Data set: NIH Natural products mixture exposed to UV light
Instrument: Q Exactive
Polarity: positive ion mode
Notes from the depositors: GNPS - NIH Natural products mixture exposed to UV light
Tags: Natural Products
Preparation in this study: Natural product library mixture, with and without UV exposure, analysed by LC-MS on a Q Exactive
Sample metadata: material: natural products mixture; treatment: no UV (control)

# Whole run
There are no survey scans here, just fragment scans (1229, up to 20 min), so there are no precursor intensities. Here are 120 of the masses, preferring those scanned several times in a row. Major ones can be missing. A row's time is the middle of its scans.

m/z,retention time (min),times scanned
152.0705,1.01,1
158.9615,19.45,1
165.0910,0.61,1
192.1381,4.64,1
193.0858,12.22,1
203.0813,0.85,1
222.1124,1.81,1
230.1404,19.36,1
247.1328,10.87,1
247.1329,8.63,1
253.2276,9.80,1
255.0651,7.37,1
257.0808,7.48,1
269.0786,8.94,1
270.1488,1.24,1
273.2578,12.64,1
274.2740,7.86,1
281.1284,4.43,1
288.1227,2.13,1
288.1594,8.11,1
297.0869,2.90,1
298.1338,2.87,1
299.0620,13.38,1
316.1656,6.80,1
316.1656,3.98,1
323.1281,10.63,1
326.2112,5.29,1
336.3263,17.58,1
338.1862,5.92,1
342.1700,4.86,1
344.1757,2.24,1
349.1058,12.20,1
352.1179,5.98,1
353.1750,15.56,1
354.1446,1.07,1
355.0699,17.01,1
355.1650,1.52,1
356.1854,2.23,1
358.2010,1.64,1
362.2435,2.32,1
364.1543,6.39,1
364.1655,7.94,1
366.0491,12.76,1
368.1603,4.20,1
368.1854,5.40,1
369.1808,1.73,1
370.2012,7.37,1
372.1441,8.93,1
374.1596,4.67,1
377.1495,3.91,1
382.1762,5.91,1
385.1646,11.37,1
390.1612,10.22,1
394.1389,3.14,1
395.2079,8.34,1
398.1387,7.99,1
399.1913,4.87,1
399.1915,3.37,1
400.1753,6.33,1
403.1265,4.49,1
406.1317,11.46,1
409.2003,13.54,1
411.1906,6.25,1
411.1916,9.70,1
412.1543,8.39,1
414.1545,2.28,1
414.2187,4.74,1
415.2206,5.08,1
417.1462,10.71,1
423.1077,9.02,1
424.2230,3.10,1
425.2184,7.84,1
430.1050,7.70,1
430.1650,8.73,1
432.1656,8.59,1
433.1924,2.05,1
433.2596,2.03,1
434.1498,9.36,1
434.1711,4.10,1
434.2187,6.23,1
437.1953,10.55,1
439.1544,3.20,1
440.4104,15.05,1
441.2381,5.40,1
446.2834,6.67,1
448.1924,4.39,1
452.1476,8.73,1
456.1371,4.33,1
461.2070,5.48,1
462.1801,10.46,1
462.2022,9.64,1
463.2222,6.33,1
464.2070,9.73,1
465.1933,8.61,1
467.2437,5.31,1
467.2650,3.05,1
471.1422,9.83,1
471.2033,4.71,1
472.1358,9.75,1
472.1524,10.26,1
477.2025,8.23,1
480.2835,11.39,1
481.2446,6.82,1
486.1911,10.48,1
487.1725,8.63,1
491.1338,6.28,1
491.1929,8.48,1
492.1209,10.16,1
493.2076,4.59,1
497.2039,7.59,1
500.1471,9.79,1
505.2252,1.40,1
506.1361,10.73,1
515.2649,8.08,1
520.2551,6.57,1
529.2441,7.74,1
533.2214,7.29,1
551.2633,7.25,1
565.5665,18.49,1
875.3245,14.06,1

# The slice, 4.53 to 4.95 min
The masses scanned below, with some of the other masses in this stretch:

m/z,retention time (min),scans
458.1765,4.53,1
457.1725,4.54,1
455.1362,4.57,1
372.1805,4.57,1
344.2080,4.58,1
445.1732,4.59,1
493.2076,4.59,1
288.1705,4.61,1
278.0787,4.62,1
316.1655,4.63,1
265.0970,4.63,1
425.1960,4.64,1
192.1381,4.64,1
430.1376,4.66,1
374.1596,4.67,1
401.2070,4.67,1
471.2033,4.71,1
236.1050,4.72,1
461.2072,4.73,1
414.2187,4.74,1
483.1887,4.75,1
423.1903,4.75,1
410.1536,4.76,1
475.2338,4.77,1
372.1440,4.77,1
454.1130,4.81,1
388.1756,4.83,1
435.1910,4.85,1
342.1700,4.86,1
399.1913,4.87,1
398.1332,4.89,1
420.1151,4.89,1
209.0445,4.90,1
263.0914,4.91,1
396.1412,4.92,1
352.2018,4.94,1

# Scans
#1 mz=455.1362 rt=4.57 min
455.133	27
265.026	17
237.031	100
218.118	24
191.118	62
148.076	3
Likely COc1cc2oc(=O)c(CC(=O)N3CC4CC(C3)c3cccc(=O)n3C4)c(C)c2cc1Cl (C24H23ClN2O5, [M+H]+). Class: Lupin alkaloids.
Chance of each structure for C24H23ClN2O5 [M+H]+: COc1cc2oc(=O)c(CC(=O)N3CC4CC(C3)c3cccc(=O)n3C4)c(C)c2cc1Cl (78%) | not listed (22%)
Annotated peaks: 191.118: C11H15N2O+ | 218.118: C13H16NO2+ | 237.031: C12H10ClO3+ | 265.026: C13H10ClO4+ | 455.133: C24H24ClN2O5+ (precursor)

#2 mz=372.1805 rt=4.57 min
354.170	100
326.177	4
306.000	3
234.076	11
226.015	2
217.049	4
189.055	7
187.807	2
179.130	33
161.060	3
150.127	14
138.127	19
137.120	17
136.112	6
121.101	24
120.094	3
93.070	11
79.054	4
Likely Cc1cc(=O)oc2cc(OCC(=O)N3CCC4(O)CCCCC4C3)ccc12 (C21H25NO5, [M+H]+). Class: Coumarins and derivatives.
Chance of each structure for C21H25NO5 [M+H]+: Cc1cc(=O)oc2cc(OCC(=O)N3CCC4(O)CCCCC4C3)ccc12 (81%) | not listed (19%)
Annotated peaks: 93.070: C7H9+ | 121.101: C9H13+ | 136.112: C9H14N+ | 138.127: C9H16N+ | 150.127: C10H16N+ | 179.130: C11H17NO+• | 189.055: C11H9O3+ | 234.076: C12H12NO4+ | 354.170: C21H24NO4+

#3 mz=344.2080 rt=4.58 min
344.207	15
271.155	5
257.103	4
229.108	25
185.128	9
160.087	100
Ion C18H26N5O2+, likely [M+H]+ of C18H25N5O2; structure open. Class: Carboxylic acids and derivatives.
Chance of each structure for C18H25N5O2 [M+H]+: CC(C)CCNC(=O)C(C)NC(=O)N1CCn2c1nc1ccccc12 (47%) | not listed (53%)
Annotated peaks: 160.087: C9H10N3+ | 185.128: C9H17N2O2+ | 229.108: C12H13N4O+ | 257.103: C13H13N4O2+ | 271.155: C15H19N4O+ | 344.207: C18H26N5O2+ (precursor)

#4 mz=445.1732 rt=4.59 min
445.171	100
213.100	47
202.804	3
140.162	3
Ion C24H26N2NaO5+, likely [M+Na]+ of C24H26N2O5; structure open.
Annotated peaks: 213.100: C11H14N2NaO+ | 445.171: C24H26N2NaO5+ (precursor)

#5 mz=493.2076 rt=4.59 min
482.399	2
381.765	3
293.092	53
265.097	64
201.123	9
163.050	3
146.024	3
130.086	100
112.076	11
[M+H]+ of C26H28N4O6; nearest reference N1(C(=O)C(C)NC(=O)C(Cc2ccccc2)n2c(=O)[nH]c3ccccc3c2=O)CCC(C(=O)O)CC1, or a close isomer.
Annotated peaks: 112.076: C6H10NO+ | 130.086: C6H12NO2+ | 163.050: C8H7N2O2+ | 201.123: C9H17N2O3+ | 265.097: C16H13N2O2+ | 293.092: C17H13N2O3+

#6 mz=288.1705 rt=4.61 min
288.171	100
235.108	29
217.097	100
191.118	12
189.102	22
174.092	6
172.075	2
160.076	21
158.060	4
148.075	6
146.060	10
Ion formula C16H22N3O2+; adduct and structure open.
Annotated peaks: 146.060: C9H8NO+ | 148.075: C9H10NO+ | 160.076: C10H10NO+ | 174.092: C11H12NO+ | 189.102: C11H13N2O+ | 191.118: C11H15N2O+ | 217.097: C12H13N2O2+ | 288.171: C16H22N3O2+ (precursor)

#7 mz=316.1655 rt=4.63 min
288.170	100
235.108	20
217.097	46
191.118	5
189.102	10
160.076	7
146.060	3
[M+H-H2O]+ of C17H23N3O4; best candidate, uncertain: CC(C)C(NC(=O)N1CC2CC(C1)c1cccc(=O)n1C2)C(=O)O.
Chance of each structure for C17H23N3O4 [M+H-H2O]+: CC(C)C(NC(=O)N1CC2CC(C1)c1cccc(=O)n1C2)C(=O)O (70%) | not listed (30%)
Annotated peaks: 160.076: C10H10NO+ | 189.102: C11H13N2O+ | 191.118: C11H15N2O+ | 217.097: C12H13N2O2+ | 235.108: C12H15N2O3+ | 288.170: C16H22N3O2+

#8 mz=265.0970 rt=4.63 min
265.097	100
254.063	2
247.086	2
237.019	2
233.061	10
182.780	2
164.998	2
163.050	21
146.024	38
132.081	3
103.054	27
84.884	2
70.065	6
Ion formula C16H13N2O2+; adduct and structure open.
Annotated peaks: 103.054: C8H7+ | 163.050: C8H7N2O2+ | 247.086: C16H11N2O+ | 265.097: C16H13N2O2+ (precursor)

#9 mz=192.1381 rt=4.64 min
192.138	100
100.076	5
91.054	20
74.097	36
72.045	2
Likely N,N-Diethyl-2-phenylacetamide, CCN(CC)C(=O)Cc1ccccc1 (C12H17NO, [M+H]+).
Chance of each structure for C12H17NO [M+H]+: N,N-Diethyl-2-phenylacetamide, CCN(CC)C(=O)Cc1ccccc1 (77%) | not listed (23%)
Annotated peaks: 72.045: C3H6NO+ | 74.097: C4H12N+ | 91.054: C7H7+ benzyl/tropylium | 100.076: C5H10NO+ | 192.138: C12H18NO+ (precursor)

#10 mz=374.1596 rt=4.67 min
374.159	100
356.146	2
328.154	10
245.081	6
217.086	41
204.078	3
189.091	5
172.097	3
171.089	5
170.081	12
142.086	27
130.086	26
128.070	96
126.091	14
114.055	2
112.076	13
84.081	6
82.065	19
[M+H]+ of C20H23NO6; probably Cc1c(C)c2ccc(OCC(=O)N3CCC(C(=O)O)CC3)c(C)c2oc1=O or a near isomer. Class: Coumarins and derivatives.
Annotated peaks: 82.065: C5H8N+ | 84.081: C5H10N+ | 112.076: C6H10NO+ | 126.091: C7H12NO+ | 128.070: C6H10NO2+ | 130.086: C6H12NO2+ | 142.086: C7H12NO2+ | 170.081: C8H12NO3+ | 189.091: C12H13O2+ | 217.086: C13H13O3+ | 245.081: C14H13O4+ | 328.154: C19H22NO4+ | 374.159: C20H24NO6+ (precursor)

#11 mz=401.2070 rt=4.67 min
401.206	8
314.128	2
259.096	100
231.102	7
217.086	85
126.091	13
Likely COc1ccc2c(C)c(CCC(=O)NCCCN3CCCC3=O)c(=O)oc2c1C (C22H28N2O5, [M+H]+).
Chance of each structure for C22H28N2O5 [M+H]+: COc1ccc2c(C)c(CCC(=O)NCCCN3CCCC3=O)c(=O)oc2c1C (85%) | not listed (15%)
Annotated peaks: 126.091: C7H12NO+ | 217.086: C13H13O3+ | 231.102: C14H15O3+ | 259.096: C15H15O4+ | 401.206: C22H29N2O5+ (precursor)

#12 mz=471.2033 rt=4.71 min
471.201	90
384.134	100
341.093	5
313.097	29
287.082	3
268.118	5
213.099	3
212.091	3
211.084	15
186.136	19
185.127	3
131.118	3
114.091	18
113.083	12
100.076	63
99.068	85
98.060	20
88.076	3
Level 3: C27H26N4O4 | [M+H]+ | C(=O)(NCCN1CCOCC1)C(C)Oc1ccc2c(c1)c1ccnc3c4ccccc4c(=O)n2c13 or isomer.
Annotated peaks: 98.060: C5H8NO+ | 100.076: C5H10NO+ | 114.091: C6H12NO+ | 287.082: C18H11N2O2+ | 313.097: C20H13N2O2+ | 384.134: C23H18N3O3+ | 471.201: C27H27N4O4+ (precursor)

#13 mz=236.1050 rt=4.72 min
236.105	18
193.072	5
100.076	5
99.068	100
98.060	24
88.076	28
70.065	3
Fragments with one fitting formula: 98.060 C5H8NO+, 88.076 C4H10NO+.

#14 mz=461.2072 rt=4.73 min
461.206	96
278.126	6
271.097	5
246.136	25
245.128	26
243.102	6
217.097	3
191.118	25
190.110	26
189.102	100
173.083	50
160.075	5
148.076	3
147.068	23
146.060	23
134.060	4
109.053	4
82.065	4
[M+H]+ of C27H28N2O5; a weak lead is Cc1c(OC(C)C(=O)N2CC3CC(C2)c2cccc(=O)n2C3)ccc2c3c(c(=O)oc12)CCC3 or something close to it.
Chance of each structure for C27H28N2O5 [M+H]+: Cc1c(OC(C)C(=O)N2CC3CC(C2)c2cccc(=O)n2C3)ccc2c3c(c(=O)oc12)CCC3 (31%) | CC(Oc1ccc2c3c(c(=O)oc2c1)CCCC3)C(=O)N1CC2CC(C1)c1cccc(=O)n1C2 (in silico) (7%) | not listed (62%)
Annotated peaks: 134.060: C8H8NO+ | 146.060: C9H8NO+ | 147.068: C9H9NO+• | 160.075: C10H10NO+ | 173.083: C11H11NO+• | 189.102: C11H13N2O+ | 190.110: C11H14N2O+• | 191.118: C11H15N2O+ | 243.102: C15H15O3+ | 245.128: C14H17N2O2+ | 246.136: C14H18N2O2+• | 271.097: C16H15O4+ | 461.206: C27H29N2O5+ (precursor)

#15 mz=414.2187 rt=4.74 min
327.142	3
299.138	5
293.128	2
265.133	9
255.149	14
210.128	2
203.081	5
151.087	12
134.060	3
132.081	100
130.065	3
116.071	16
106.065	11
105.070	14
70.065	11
Level 3: C26H27N3O2 | [M+H]+ | c12ccccc1CC(C(=O)NC(C(=O)NC(C)c1ccccc1)c1ccccc1)NC2 or isomer.
Annotated peaks: 105.070: C8H9+ | 106.065: C7H8N+ | 130.065: C9H8N+ | 132.081: C9H10N+ | 134.060: C8H8NO+ | 151.087: C8H11N2O+ | 210.128: C15H16N+ | 255.149: C16H19N2O+ | 265.133: C17H17N2O+

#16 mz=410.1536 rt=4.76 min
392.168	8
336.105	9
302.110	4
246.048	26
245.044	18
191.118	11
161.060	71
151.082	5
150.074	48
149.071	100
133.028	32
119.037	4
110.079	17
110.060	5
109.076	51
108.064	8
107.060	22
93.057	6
Fragments with one fitting formula: 110.060 C6H8NO+, 109.076 C6H9N2+, 107.060 C6H7N2+.

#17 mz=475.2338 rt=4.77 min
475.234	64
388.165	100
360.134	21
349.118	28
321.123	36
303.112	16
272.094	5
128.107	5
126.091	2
C27H30N4O4, [M+H]+: COc1ccc(-c2nc(C(=O)NCCCN3CCOCC3)cc3c2[nH]c2ccccc23)cc1OC or an isomer (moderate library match). Ambiguous: COc1ccc(OC)c(-c2nc(C(=O)NCCCN3CCOCC3)cc3c2[nH]c2ccccc23)c1 fits too.
Annotated peaks: 126.091: C7H12NO+ | 128.107: C7H14NO+ | 303.112: C19H15N2O2+ | 321.123: C19H17N2O3+ | 349.118: C20H17N2O4+ | 360.134: C21H18N3O3+ | 388.165: C23H22N3O3+ | 475.234: C27H31N4O4+ (precursor)

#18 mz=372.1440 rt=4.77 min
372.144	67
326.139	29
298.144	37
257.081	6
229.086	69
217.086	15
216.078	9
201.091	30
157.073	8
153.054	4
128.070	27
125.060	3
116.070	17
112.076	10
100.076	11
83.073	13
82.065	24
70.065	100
[M+H]+ of C20H21NO6; best candidate, uncertain: Cc1c(OCC(=O)N2CCCC2C(=O)O)ccc2c3c(c(=O)oc12)CCC3. Class: Carboxylic acids and derivatives.
Chance of each structure for C20H21NO6 [M+H]+: Cc1c(OCC(=O)N2CCCC2C(=O)O)ccc2c3c(c(=O)oc12)CCC3 (55%) | O=C(O)C1CCCN1C(=O)COc1ccc2c3c(c(=O)oc2c1)CCCC3 (13%) | not listed (32%)
Annotated peaks: 70.065: C4H8N+ | 82.065: C5H8N+ | 100.076: C5H10NO+ | 112.076: C6H10NO+ | 116.070: C5H10NO2+ | 128.070: C6H10NO2+ | 153.054: C8H9O3+ | 201.091: C13H13O2+ | 217.086: C13H13O3+ | 229.086: C14H13O3+ | 257.081: C15H13O4+ | 298.144: C18H20NO3+ | 326.139: C19H20NO4+ | 372.144: C20H22NO6+ (precursor)

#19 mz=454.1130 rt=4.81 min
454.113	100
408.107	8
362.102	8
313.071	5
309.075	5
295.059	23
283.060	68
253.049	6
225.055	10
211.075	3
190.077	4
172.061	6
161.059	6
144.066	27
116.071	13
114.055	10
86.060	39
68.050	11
Ion formula C23H20NO9+; adduct and structure open. Class: Aurone flavonoids.
Annotated peaks: 68.050: C4H6N+ | 86.060: C4H8NO+ | 114.055: C5H8NO2+ | 116.071: C5H10NO2+ | 144.066: C6H10NO3+ | 161.059: C10H9O2+ | 172.061: C7H10NO4+ | 211.075: C14H11O2+ | 225.055: C14H9O3+ | 253.049: C15H9O4+ | 283.060: C16H11O5+ | 295.059: C17H11O5+ | 309.075: C18H13O5+ | 313.071: C17H13O6+ | 362.102: C21H16NO5+ | 408.107: C22H18NO7+ | 454.113: C23H20NO9+ (precursor)

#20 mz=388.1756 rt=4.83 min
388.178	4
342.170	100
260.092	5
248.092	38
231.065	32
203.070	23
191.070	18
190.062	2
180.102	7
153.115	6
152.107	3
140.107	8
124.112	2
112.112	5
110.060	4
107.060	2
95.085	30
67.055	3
Cc1cc(=O)oc2c(C)c(OCC(=O)NCC3CCC(C(=O)O)CC3)ccc12 or a close isomer (C21H25NO6, [M+H]+).
Chance of each structure for C21H25NO6 [M+H]+: Cc1cc(=O)oc2c(C)c(OCC(=O)NCC3CCC(C(=O)O)CC3)ccc12 (21%) | Cc1cc(OCC(=O)NCC2CCC(C(=O)O)CC2)c2c(C)cc(=O)oc2c1 (6%) | Cc1c(C)c2ccc(OCC(=O)NCC3CCC(C(=O)O)CC3)cc2oc1=O (4%) | CCc1cc(=O)oc2cc(OCC(=O)NCC3CCC(C(=O)O)CC3)ccc12 (3%) | not listed (66%)
Annotated peaks: 95.085: C7H11+ | 112.112: C7H14N+ | 140.107: C8H14NO+ | 180.102: C10H14NO2+ | 191.070: C11H11O3+ | 203.070: C12H11O3+ | 231.065: C13H11O4+ | 248.092: C13H14NO4+ | 260.092: C14H14NO4+ | 342.170: C20H24NO4+ | 388.178: C21H26NO6+ (precursor)

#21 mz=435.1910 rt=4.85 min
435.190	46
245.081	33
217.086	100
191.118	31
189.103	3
Ion formula C25H27N2O5+; adduct and structure open.
Annotated peaks: 191.118: C11H15N2O+ | 217.086: C13H13O3+ | 245.081: C14H13O4+ | 435.190: C25H27N2O5+ (precursor)

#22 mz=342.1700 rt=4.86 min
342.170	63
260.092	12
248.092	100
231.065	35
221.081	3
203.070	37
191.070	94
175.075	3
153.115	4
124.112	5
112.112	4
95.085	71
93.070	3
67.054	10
Ion formula C20H24NO4+; adduct and structure open.
Annotated peaks: 67.054: C5H7+ | 95.085: C7H11+ | 124.112: C8H14N+ | 191.070: C11H11O3+ | 203.070: C12H11O3+ | 231.065: C13H11O4+ | 248.092: C13H14NO4+ | 260.092: C14H14NO4+ | 342.170: C20H24NO4+ (precursor)

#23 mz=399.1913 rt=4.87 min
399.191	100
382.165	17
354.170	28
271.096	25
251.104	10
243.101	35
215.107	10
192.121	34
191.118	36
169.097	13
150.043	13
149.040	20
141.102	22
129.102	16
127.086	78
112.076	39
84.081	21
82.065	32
[M+H]+ of C22H26N2O5; probably Cc1c(OCC(=O)N2CCC(C(N)=O)CC2)ccc2c3c(c(=O)oc12)CCCC3 or a near isomer.
Chance of each structure for C22H26N2O5 [M+H]+: Cc1c(OCC(=O)N2CCC(C(N)=O)CC2)ccc2c3c(c(=O)oc12)CCCC3 (50%) | Cc1cc(OCC(=O)N2CCC(C(N)=O)CC2)c2c3c(c(=O)oc2c1)CCCC3 (12%) | not listed (38%)
Annotated peaks: 82.065: C5H8N+ | 84.081: C5H10N+ | 112.076: C6H10NO+ | 127.086: C6H11N2O+ | 129.102: C6H13N2O+ | 141.102: C7H13N2O+ | 150.043: C7H6N2O2+• | 169.097: C8H13N2O2+ | 191.118: C11H15N2O+ | 215.107: C14H15O2+ | 243.101: C15H15O3+ | 271.096: C16H15O4+ | 354.170: C21H24NO4+ | 382.165: C22H24NO5+ | 399.191: C22H27N2O5+ (precursor)

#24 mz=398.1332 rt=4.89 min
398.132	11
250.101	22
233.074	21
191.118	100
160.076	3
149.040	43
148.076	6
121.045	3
C21H20FN3O2S, [M+H]+: O=c1cccc2n1CC1CC2CN(C(=S)NC(=O)C=Cc2ccc(F)cc2)C1 or an isomer (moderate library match).
Annotated peaks: 121.045: C8H6F+ | 148.076: C9H10NO+ | 149.040: C9H6FO+ | 160.076: C10H10NO+ | 191.118: C11H15N2O+ | 250.101: C12H16N3OS+ | 398.132: C21H21FN3O2S+ (precursor)

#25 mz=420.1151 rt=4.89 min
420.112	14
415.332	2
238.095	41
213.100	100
Elutes with scan 24, and together they fit one molecule, C21H20FN3O2S, as [M+H]+ there and [M+Na]+ here. Likely O=C(C=Cc1ccc(F)cc1)NC(=S)N1CC2CC(C1)c1cccc(=O)n1C2 (C21H20FN3O2S, [M+Na]+).
Chance of each structure for C21H20FN3O2S [M+Na]+: O=C(C=Cc1ccc(F)cc1)NC(=S)N1CC2CC(C1)c1cccc(=O)n1C2 (75%) | not listed (25%)
Annotated peaks: 213.100: C11H14N2NaO+ | 238.095: C12H13N3NaO+ | 420.112: C21H20FN3NaO2S+ (precursor)

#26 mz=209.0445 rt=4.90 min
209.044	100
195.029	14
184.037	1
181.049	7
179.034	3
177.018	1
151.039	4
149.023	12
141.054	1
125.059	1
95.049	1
Ion formula C10H9O5+; adduct and structure open.
Annotated peaks: 95.049: C6H7O+ | 149.023: C8H5O3+ | 151.039: C8H7O3+ | 177.018: C9H5O4+ | 179.034: C9H7O4+ | 181.049: C9H9O4+ | 195.029: C9H7O5+ | 209.044: C10H9O5+ (precursor)

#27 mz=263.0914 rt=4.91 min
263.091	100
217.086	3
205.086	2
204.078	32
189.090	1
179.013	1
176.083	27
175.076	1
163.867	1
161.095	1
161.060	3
Ion C14H15O5+, likely [M+H]+ of C14H14O5; structure open. Class: Coumarins and derivatives.
Chance of each structure for C14H14O5 [M+H]+: Cc1c(C)c2ccc(OCC(=O)O)c(C)c2oc1=O (14%) | 2-(3,4,7-trimethyl-2-oxochromen-5-yl)oxyacetic acid, Cc1cc(OCC(=O)O)c2c(C)c(C)c(=O)oc2c1 (8%) | not listed (78%)
Annotated peaks: 161.060: C10H9O2+ | 175.076: C11H11O2+ | 176.083: C11H12O2+• | 204.078: C12H12O3+• | 205.086: C12H13O3+ | 217.086: C13H13O3+ | 263.091: C14H15O5+ (precursor)

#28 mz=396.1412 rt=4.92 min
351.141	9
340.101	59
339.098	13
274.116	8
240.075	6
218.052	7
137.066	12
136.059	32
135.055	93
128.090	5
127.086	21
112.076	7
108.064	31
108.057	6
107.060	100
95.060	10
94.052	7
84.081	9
Ion formula probably C20H23NNaO6+. This ion alone may not settle the call. Some main peaks are unassigned, so the spectrum may be mixed.

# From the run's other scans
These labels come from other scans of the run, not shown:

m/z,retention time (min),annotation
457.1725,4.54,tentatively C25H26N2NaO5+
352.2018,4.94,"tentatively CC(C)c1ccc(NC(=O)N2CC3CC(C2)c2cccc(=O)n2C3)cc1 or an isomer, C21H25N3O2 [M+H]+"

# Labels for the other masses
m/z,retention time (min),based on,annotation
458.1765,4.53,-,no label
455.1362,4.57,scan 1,"likely COc1cc2oc(=O)c(CC(=O)N3CC4CC(C3)c3cccc(=O)n3C4)c(C)c2cc1Cl, C24H23ClN2O5 [M+H]+"
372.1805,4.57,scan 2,"likely Cc1cc(=O)oc2cc(OCC(=O)N3CCC4(O)CCCCC4C3)ccc12, C21H25NO5 [M+H]+"
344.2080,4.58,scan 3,probably C18H25N5O2 [M+H]+
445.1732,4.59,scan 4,probably C24H26N2O5 [M+Na]+
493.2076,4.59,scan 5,"tentatively CC(NC(=O)C(Cc1ccccc1)n1c(=O)[nH]c2ccccc2c1=O)C(=O)N1CCC(C(=O)O)CC1 or an isomer, C26H28N4O6 [M+H]+"
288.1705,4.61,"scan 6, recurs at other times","C16H22N3O2+ (perhaps background, or a peak's tail)"
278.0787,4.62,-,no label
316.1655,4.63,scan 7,"tentatively CC(C)C(NC(=O)N1CC2CC(C1)c1cccc(=O)n1C2)C(=O)O, C17H23N3O4 [M+H-H2O]+"
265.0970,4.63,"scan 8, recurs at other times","C16H13N2O2+ (perhaps background, or a peak's tail)"
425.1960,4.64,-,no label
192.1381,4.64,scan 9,"likely N,N-Diethyl-2-phenylacetamide, C12H17NO [M+H]+"
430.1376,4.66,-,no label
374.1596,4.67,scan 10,"likely Cc1c(C)c2ccc(OCC(=O)N3CCC(C(=O)O)CC3)c(C)c2oc1=O or an isomer, C20H23NO6 [M+H]+"
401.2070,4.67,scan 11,"likely COc1ccc2c(C)c(CCC(=O)NCCCN3CCCC3=O)c(=O)oc2c1C, C22H28N2O5 [M+H]+"
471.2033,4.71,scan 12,"tentatively CC(Oc1ccc2c(c1)c1ccnc3c4ccccc4c(=O)n2c13)C(=O)NCCN1CCOCC1 or an isomer, C27H26N4O4 [M+H]+"
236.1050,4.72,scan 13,no label
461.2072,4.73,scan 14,"tentatively Cc1c(OC(C)C(=O)N2CC3CC(C2)c2cccc(=O)n2C3)ccc2c3c(c(=O)oc12)CCC3 or an isomer, C27H28N2O5 [M+H]+"
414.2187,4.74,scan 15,"tentatively CC(NC(=O)C(NC(=O)C1Cc2ccccc2CN1)c1ccccc1)c1ccccc1 or an isomer, C26H27N3O2 [M+H]+"
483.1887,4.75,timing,probably [M+Na]+ of the molecule that gives 461.2072 (C27H28N2O5)
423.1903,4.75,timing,probably [M+Na]+ of the molecule that gives 401.2070 (C22H28N2O5)
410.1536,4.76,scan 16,no label
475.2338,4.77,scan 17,"tentatively COc1ccc(-c2nc(C(=O)NCCCN3CCOCC3)cc3c2[nH]c2ccccc23)cc1OC or an isomer, C27H30N4O4 [M+H]+"
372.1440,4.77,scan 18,"tentatively Cc1c(OCC(=O)N2CCCC2C(=O)O)ccc2c3c(c(=O)oc12)CCC3, C20H21NO6 [M+H]+"
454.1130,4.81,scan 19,C23H20NO9+
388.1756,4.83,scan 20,"Cc1cc(=O)oc2c(C)c(OCC(=O)NCC3CCC(C(=O)O)CC3)ccc12 or an isomer, C21H25NO6 [M+H]+"
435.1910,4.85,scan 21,C25H27N2O5+
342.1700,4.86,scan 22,C20H24NO4+
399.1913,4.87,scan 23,"likely Cc1c(OCC(=O)N2CCC(C(N)=O)CC2)ccc2c3c(c(=O)oc12)CCCC3 or an isomer, C22H26N2O5 [M+H]+"
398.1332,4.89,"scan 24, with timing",probably [M+H]+ of the molecule that gives 420.1151 (C21H20FN3O2S)
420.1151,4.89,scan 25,"likely O=C(C=Cc1ccc(F)cc1)NC(=S)N1CC2CC(C1)c1cccc(=O)n1C2, C21H20FN3O2S [M+Na]+"
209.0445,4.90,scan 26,C10H9O5+
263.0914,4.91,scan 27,probably C14H14O5 [M+H]+
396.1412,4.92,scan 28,tentatively C20H23NNaO6+ (the spectrum may be mixed)

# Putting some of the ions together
- At 4.67 min, 2 masses probably come from one molecule, likely COc1ccc2c(C)c(CCC(=O)NCCCN3CCCC3=O)c(=O)oc2c1C (C22H28N2O5): 401.2070 [M+H]+ and 423.1903 [M+Na]+.
- At 4.73 min, 2 masses probably come from one molecule, tentatively Cc1c(OC(C)C(=O)N2CC3CC(C2)c2cccc(=O)n2C3)ccc2c3c(c(=O)oc12)CCC3 or an isomer (C27H28N2O5): 461.2072 [M+H]+ and 483.1887 [M+Na]+.
- At 4.89 min, 2 masses probably come from one molecule, likely O=C(C=Cc1ccc(F)cc1)NC(=S)N1CC2CC(C1)c1cccc(=O)n1C2 (C21H20FN3O2S): 420.1151 [M+Na]+ and 398.1332 [M+H]+.